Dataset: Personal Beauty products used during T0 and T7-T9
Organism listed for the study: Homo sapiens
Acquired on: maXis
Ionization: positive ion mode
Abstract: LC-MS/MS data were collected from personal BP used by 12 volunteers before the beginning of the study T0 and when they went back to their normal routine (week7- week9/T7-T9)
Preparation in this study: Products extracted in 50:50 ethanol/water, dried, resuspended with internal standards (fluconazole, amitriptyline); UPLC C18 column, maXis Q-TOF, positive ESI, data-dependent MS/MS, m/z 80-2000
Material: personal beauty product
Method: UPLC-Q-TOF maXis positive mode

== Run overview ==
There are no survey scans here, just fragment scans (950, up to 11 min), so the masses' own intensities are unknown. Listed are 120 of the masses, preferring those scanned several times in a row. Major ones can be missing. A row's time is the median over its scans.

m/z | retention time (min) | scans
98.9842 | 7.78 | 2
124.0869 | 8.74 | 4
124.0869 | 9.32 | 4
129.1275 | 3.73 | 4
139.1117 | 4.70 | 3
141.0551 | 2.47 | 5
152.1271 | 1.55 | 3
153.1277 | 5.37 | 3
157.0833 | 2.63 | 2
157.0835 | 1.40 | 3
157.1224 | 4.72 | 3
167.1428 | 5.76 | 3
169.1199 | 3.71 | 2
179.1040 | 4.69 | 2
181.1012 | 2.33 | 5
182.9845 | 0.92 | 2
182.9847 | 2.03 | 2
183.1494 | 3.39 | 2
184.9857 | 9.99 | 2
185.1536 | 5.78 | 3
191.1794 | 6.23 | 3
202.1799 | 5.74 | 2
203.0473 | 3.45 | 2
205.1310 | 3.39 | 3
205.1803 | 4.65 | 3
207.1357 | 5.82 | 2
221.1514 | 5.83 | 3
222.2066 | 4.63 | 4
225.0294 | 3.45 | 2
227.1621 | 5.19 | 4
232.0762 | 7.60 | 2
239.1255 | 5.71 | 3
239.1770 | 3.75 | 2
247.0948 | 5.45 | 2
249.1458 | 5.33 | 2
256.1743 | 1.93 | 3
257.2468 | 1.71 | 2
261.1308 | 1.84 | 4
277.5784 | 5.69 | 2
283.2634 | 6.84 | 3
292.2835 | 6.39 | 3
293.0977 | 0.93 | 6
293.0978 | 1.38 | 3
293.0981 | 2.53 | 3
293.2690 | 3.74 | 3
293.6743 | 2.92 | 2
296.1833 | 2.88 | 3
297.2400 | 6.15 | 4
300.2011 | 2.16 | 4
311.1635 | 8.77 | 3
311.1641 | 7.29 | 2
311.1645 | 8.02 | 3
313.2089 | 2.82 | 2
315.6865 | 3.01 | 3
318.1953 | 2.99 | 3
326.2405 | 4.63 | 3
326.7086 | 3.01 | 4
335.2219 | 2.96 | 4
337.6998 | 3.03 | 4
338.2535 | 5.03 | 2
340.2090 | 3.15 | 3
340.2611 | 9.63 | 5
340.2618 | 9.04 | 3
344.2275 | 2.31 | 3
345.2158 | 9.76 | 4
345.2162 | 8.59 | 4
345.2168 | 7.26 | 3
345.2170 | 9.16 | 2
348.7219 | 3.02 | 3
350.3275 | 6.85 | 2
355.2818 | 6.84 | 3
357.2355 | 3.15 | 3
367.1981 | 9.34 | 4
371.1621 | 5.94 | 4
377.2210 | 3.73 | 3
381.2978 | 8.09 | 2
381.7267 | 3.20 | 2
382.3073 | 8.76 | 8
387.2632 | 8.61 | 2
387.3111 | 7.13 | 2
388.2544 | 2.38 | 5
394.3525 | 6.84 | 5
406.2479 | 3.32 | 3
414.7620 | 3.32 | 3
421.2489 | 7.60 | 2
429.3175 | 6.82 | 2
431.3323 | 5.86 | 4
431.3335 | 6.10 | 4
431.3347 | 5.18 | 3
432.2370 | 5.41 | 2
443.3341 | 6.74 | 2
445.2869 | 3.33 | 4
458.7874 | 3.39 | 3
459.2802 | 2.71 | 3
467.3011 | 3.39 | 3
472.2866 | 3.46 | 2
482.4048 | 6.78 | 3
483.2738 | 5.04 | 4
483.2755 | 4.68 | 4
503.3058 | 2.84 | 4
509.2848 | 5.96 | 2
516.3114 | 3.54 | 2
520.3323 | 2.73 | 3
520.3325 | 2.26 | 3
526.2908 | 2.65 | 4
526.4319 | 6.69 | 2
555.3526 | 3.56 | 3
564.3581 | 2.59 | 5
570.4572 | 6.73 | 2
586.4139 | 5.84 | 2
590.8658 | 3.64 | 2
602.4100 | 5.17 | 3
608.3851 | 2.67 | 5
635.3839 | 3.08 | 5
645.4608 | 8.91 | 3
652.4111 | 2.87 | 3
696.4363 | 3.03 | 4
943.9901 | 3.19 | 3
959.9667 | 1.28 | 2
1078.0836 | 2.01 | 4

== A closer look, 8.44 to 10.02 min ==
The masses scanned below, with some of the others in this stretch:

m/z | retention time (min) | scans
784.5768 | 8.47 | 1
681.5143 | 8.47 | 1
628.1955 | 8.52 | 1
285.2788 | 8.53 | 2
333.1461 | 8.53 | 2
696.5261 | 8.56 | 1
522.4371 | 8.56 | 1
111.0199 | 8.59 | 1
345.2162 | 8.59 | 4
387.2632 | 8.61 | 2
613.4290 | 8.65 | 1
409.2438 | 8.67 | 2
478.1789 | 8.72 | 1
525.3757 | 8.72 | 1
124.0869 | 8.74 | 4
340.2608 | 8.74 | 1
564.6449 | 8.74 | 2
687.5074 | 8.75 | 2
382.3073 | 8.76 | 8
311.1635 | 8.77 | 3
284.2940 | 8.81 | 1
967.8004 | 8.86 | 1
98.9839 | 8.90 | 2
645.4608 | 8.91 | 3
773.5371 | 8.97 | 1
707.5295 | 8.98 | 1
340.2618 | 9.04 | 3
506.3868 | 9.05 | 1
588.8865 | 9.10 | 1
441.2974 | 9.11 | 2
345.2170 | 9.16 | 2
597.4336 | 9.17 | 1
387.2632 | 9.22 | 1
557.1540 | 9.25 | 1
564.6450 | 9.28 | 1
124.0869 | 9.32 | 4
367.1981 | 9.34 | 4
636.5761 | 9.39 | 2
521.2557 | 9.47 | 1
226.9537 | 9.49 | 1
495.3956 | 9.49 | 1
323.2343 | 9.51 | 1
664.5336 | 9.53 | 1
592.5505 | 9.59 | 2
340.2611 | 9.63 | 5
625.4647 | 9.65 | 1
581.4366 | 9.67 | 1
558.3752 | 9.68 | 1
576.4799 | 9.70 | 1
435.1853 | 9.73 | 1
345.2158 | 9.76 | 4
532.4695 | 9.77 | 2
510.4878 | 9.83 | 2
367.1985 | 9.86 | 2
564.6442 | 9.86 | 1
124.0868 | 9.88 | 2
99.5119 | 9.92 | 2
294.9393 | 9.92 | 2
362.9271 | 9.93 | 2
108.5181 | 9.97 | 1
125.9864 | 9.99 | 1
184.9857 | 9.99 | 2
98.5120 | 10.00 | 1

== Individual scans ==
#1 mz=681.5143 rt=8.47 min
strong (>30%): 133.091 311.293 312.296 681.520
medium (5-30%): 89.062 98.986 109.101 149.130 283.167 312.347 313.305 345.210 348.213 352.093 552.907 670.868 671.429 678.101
Tentative composition C36H73O11+. Another ion of the same compound would help confirm this. Much of the strong signal is not assigned to this ion.

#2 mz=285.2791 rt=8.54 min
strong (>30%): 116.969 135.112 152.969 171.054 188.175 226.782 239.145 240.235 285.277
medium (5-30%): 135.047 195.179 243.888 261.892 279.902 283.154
Composition C18H37O2+; not identified further. A better scan would help confirm this. Much of the strong signal is not assigned to this ion.

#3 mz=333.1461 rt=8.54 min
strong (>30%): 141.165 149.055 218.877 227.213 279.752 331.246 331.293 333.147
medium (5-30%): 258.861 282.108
Composition C20H22NaO3+; not identified further. Another ion of the same compound would help confirm this. Much of the strong signal is not assigned to this ion.

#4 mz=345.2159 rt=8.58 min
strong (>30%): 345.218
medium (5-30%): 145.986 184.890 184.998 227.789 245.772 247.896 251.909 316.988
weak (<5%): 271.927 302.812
Tentative composition C16H35NaO4P+. Another ion of the same compound would help confirm this.

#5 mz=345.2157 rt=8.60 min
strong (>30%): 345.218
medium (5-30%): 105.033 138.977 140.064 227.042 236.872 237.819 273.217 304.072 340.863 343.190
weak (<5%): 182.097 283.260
Tentative composition C16H35NaO4P+. Another ion of the same compound would help confirm this.

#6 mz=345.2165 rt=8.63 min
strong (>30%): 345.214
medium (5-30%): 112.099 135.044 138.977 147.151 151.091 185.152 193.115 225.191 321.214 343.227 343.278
Tentative composition C16H35NaO4P+. Another ion of the same compound would help confirm this.

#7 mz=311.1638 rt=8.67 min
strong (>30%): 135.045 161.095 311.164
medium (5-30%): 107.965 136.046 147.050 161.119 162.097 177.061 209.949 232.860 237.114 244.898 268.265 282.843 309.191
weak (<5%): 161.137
[M+H]+ of C20H22O3; best candidate, uncertain: Avobenzone, COc1ccc(C(=O)CC(=O)c2ccc(C(C)(C)C)cc2)cc1.

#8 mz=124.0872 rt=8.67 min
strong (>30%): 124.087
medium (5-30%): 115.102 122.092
Tentative composition C6H10N3+. A better scan would help confirm this.

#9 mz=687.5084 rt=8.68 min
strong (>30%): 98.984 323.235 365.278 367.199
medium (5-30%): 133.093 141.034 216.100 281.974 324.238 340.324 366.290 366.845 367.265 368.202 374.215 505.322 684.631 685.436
Ranked ion formulas (unconfirmed): C37H72N2O7P+ 0.08. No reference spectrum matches.

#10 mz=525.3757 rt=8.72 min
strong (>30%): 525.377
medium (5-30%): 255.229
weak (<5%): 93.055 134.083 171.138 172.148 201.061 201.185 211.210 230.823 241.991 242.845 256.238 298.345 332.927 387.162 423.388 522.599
Tentative composition C28H54NaO7+. Another ion of the same compound would help confirm this.

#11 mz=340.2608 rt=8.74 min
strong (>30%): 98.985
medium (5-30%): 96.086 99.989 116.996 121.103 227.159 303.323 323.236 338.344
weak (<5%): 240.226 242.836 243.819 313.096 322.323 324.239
Tentative composition C16H39NO4P+. Another ion of the same compound would help confirm this.
Peak formulas, by exact mass: 98.985: H4O4P+; 323.236: C16H36O4P+ loss of NH3

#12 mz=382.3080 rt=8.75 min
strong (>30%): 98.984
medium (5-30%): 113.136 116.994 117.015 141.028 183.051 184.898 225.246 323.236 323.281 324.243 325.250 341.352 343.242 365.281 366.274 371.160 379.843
Mass differences fit NH3 to 365.281. Low-mass fragments fit 141.028 C5H5N2O3+. No confident formula. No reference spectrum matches.

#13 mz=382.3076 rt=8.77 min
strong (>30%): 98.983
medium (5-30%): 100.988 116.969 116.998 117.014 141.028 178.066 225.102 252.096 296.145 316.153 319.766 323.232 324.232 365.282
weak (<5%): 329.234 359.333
Mass differences fit C3H9N to 323.232. Low-mass fragments fit 141.028 C5H5N2O3+. No confident formula. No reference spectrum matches.

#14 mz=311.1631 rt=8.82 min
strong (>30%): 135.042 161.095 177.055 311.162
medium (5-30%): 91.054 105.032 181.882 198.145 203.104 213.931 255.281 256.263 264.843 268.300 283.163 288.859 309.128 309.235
C20H23O3+; most likely C20H22O3 as [M+H]+. No structure assigned.

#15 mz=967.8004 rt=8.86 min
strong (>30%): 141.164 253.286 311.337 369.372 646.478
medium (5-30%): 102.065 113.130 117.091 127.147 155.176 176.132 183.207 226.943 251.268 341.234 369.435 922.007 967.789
Low-mass fragments fit 141.164 C10H21+, 127.147 C9H19+. No confident formula. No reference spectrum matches.

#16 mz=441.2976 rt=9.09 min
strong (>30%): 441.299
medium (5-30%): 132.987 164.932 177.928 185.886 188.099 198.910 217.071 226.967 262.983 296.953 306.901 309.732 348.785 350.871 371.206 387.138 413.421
Composition C26H42NaO4+; not identified further. Another ion of the same compound would help confirm this. Much of the strong signal is not assigned to this ion.

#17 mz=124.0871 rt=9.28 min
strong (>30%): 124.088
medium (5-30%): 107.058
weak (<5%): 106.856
Tentative composition C6H10N3+. A better scan would help confirm this.

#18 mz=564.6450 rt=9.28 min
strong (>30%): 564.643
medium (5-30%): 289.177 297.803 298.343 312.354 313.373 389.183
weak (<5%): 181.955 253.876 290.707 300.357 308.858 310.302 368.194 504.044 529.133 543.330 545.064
Tentative composition C39H82N+. A better scan would help confirm this.

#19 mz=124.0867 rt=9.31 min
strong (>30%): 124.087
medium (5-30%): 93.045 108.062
Composition C6H10N3+; not identified further. A better scan would help confirm this.

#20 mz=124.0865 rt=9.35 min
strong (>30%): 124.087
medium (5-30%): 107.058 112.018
Composition C6H10N3+; not identified further. A better scan would help confirm this.

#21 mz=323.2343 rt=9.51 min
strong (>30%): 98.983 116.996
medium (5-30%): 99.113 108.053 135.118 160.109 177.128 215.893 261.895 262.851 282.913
[M+H]+ of C16H35O4P; best candidate, uncertain: Bis(2-ethylhexyl) phosphate, CCCCC(CC)COP(=O)(O)OCC(CC)CCCC. Likely class: Organic phosphoric acids and derivatives.
Peak formulas, by exact mass: 98.983: H4O4P+; 177.128: C12H17O+
Structure candidates for C16H35O4P [M+H]+, most likely first: Bis(2-ethylhexyl) phosphate, CCCCC(CC)COP(=O)(O)OCC(CC)CCCC (0.53); other (0.47)

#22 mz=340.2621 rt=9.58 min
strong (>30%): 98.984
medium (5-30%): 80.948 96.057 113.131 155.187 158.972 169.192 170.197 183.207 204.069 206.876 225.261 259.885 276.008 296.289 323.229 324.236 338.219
Tentative composition C16H39NO4P+. Another ion of the same compound would help confirm this. Much of the strong signal is not assigned to this ion.

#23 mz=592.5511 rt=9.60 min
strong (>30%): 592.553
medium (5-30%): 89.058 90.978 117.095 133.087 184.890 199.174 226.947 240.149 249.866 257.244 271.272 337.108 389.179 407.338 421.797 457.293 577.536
Low-mass fragments fit 89.058 C4H9O2+. Possible markers: 89.058 (polyethylene glycol unit). No confident formula. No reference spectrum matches.

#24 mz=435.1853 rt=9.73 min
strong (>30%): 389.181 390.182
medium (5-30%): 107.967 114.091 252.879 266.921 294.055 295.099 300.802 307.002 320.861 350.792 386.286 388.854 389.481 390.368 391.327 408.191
Mass differences fit CH2O2 to 389.181. No confident formula. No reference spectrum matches.

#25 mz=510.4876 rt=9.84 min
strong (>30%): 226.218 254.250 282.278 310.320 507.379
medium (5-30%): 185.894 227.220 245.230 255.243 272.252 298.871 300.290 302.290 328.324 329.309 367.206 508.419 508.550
Tentative composition C32H64NO3+. Much of the strong signal is not assigned to this ion.

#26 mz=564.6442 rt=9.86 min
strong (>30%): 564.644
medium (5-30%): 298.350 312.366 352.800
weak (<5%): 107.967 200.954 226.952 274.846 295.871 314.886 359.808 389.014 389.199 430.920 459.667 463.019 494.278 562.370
Tentative composition C39H82N+.

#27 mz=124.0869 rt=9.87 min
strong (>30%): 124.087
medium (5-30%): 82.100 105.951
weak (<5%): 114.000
Tentative composition C6H10N3+.

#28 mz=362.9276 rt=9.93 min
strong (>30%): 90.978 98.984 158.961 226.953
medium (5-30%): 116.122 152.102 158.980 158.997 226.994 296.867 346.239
Reads as salt cluster ion. A better scan would help confirm this.

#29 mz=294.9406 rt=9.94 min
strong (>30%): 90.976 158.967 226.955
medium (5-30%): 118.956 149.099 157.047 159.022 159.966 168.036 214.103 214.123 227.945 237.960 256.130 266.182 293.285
Reads as salt cluster ion.

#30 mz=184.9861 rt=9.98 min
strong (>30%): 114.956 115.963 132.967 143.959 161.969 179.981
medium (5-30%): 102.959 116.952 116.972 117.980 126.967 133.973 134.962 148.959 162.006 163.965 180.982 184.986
Reads as inorganic or metal-containing ion. A better scan would help confirm this.

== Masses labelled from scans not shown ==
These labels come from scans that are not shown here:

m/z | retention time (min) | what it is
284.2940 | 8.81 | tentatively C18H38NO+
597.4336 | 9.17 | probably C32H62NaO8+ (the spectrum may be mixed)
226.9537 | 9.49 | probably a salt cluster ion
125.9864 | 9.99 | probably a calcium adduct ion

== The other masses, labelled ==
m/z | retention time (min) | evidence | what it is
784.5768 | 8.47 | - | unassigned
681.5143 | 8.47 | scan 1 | tentatively C36H73O11+ (the spectrum may be mixed)
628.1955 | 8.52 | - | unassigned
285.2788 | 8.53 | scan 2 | probably C18H37O2+ (the spectrum may be mixed)
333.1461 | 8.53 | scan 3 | probably C20H22NaO3+ (the spectrum may be mixed)
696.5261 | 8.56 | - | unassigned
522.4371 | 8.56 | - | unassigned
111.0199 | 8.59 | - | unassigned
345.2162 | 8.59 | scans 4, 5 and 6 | tentatively C16H35NaO4P+
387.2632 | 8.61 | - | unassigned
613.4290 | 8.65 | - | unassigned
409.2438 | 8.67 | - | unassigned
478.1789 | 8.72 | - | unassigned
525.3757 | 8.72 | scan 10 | tentatively C28H54NaO7+
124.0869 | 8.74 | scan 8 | tentatively C6H10N3+
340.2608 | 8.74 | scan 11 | tentatively C16H39NO4P+
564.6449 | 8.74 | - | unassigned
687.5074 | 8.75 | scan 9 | unassigned
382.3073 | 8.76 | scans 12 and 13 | unassigned
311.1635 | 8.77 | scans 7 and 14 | tentatively Avobenzone, C20H22O3 [M+H]+
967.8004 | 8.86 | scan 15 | unassigned
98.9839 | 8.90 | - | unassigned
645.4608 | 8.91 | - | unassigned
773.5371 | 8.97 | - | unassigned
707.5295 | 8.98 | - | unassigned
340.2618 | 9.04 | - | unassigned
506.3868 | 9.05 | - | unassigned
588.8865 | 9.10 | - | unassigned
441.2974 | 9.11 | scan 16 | probably C26H42NaO4+ (the spectrum may be mixed)
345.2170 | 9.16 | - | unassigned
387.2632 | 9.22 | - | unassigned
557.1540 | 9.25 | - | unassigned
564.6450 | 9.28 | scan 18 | tentatively C39H82N+
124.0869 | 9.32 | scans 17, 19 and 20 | tentatively C6H10N3+
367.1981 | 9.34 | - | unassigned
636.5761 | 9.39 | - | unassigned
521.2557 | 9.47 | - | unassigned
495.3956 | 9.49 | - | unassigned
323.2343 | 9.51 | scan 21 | tentatively Bis(2-ethylhexyl) phosphate, C16H35O4P [M+H]+, usually a lab contaminant
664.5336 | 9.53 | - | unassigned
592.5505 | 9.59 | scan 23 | unassigned
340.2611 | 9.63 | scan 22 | tentatively C16H39NO4P+ (the spectrum may be mixed)
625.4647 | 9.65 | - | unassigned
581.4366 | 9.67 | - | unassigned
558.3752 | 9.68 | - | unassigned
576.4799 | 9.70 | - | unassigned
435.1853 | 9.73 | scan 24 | unassigned
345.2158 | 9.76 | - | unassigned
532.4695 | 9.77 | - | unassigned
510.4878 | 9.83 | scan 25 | tentatively C32H64NO3+ (the spectrum may be mixed)
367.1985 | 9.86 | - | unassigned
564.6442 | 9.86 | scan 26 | tentatively C39H82N+
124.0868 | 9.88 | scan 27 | tentatively C6H10N3+
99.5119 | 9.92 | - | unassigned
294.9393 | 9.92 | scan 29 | probably a salt cluster ion
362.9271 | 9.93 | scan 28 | probably a salt cluster ion
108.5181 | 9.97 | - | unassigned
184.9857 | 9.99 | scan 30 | probably an inorganic or metal-containing ion
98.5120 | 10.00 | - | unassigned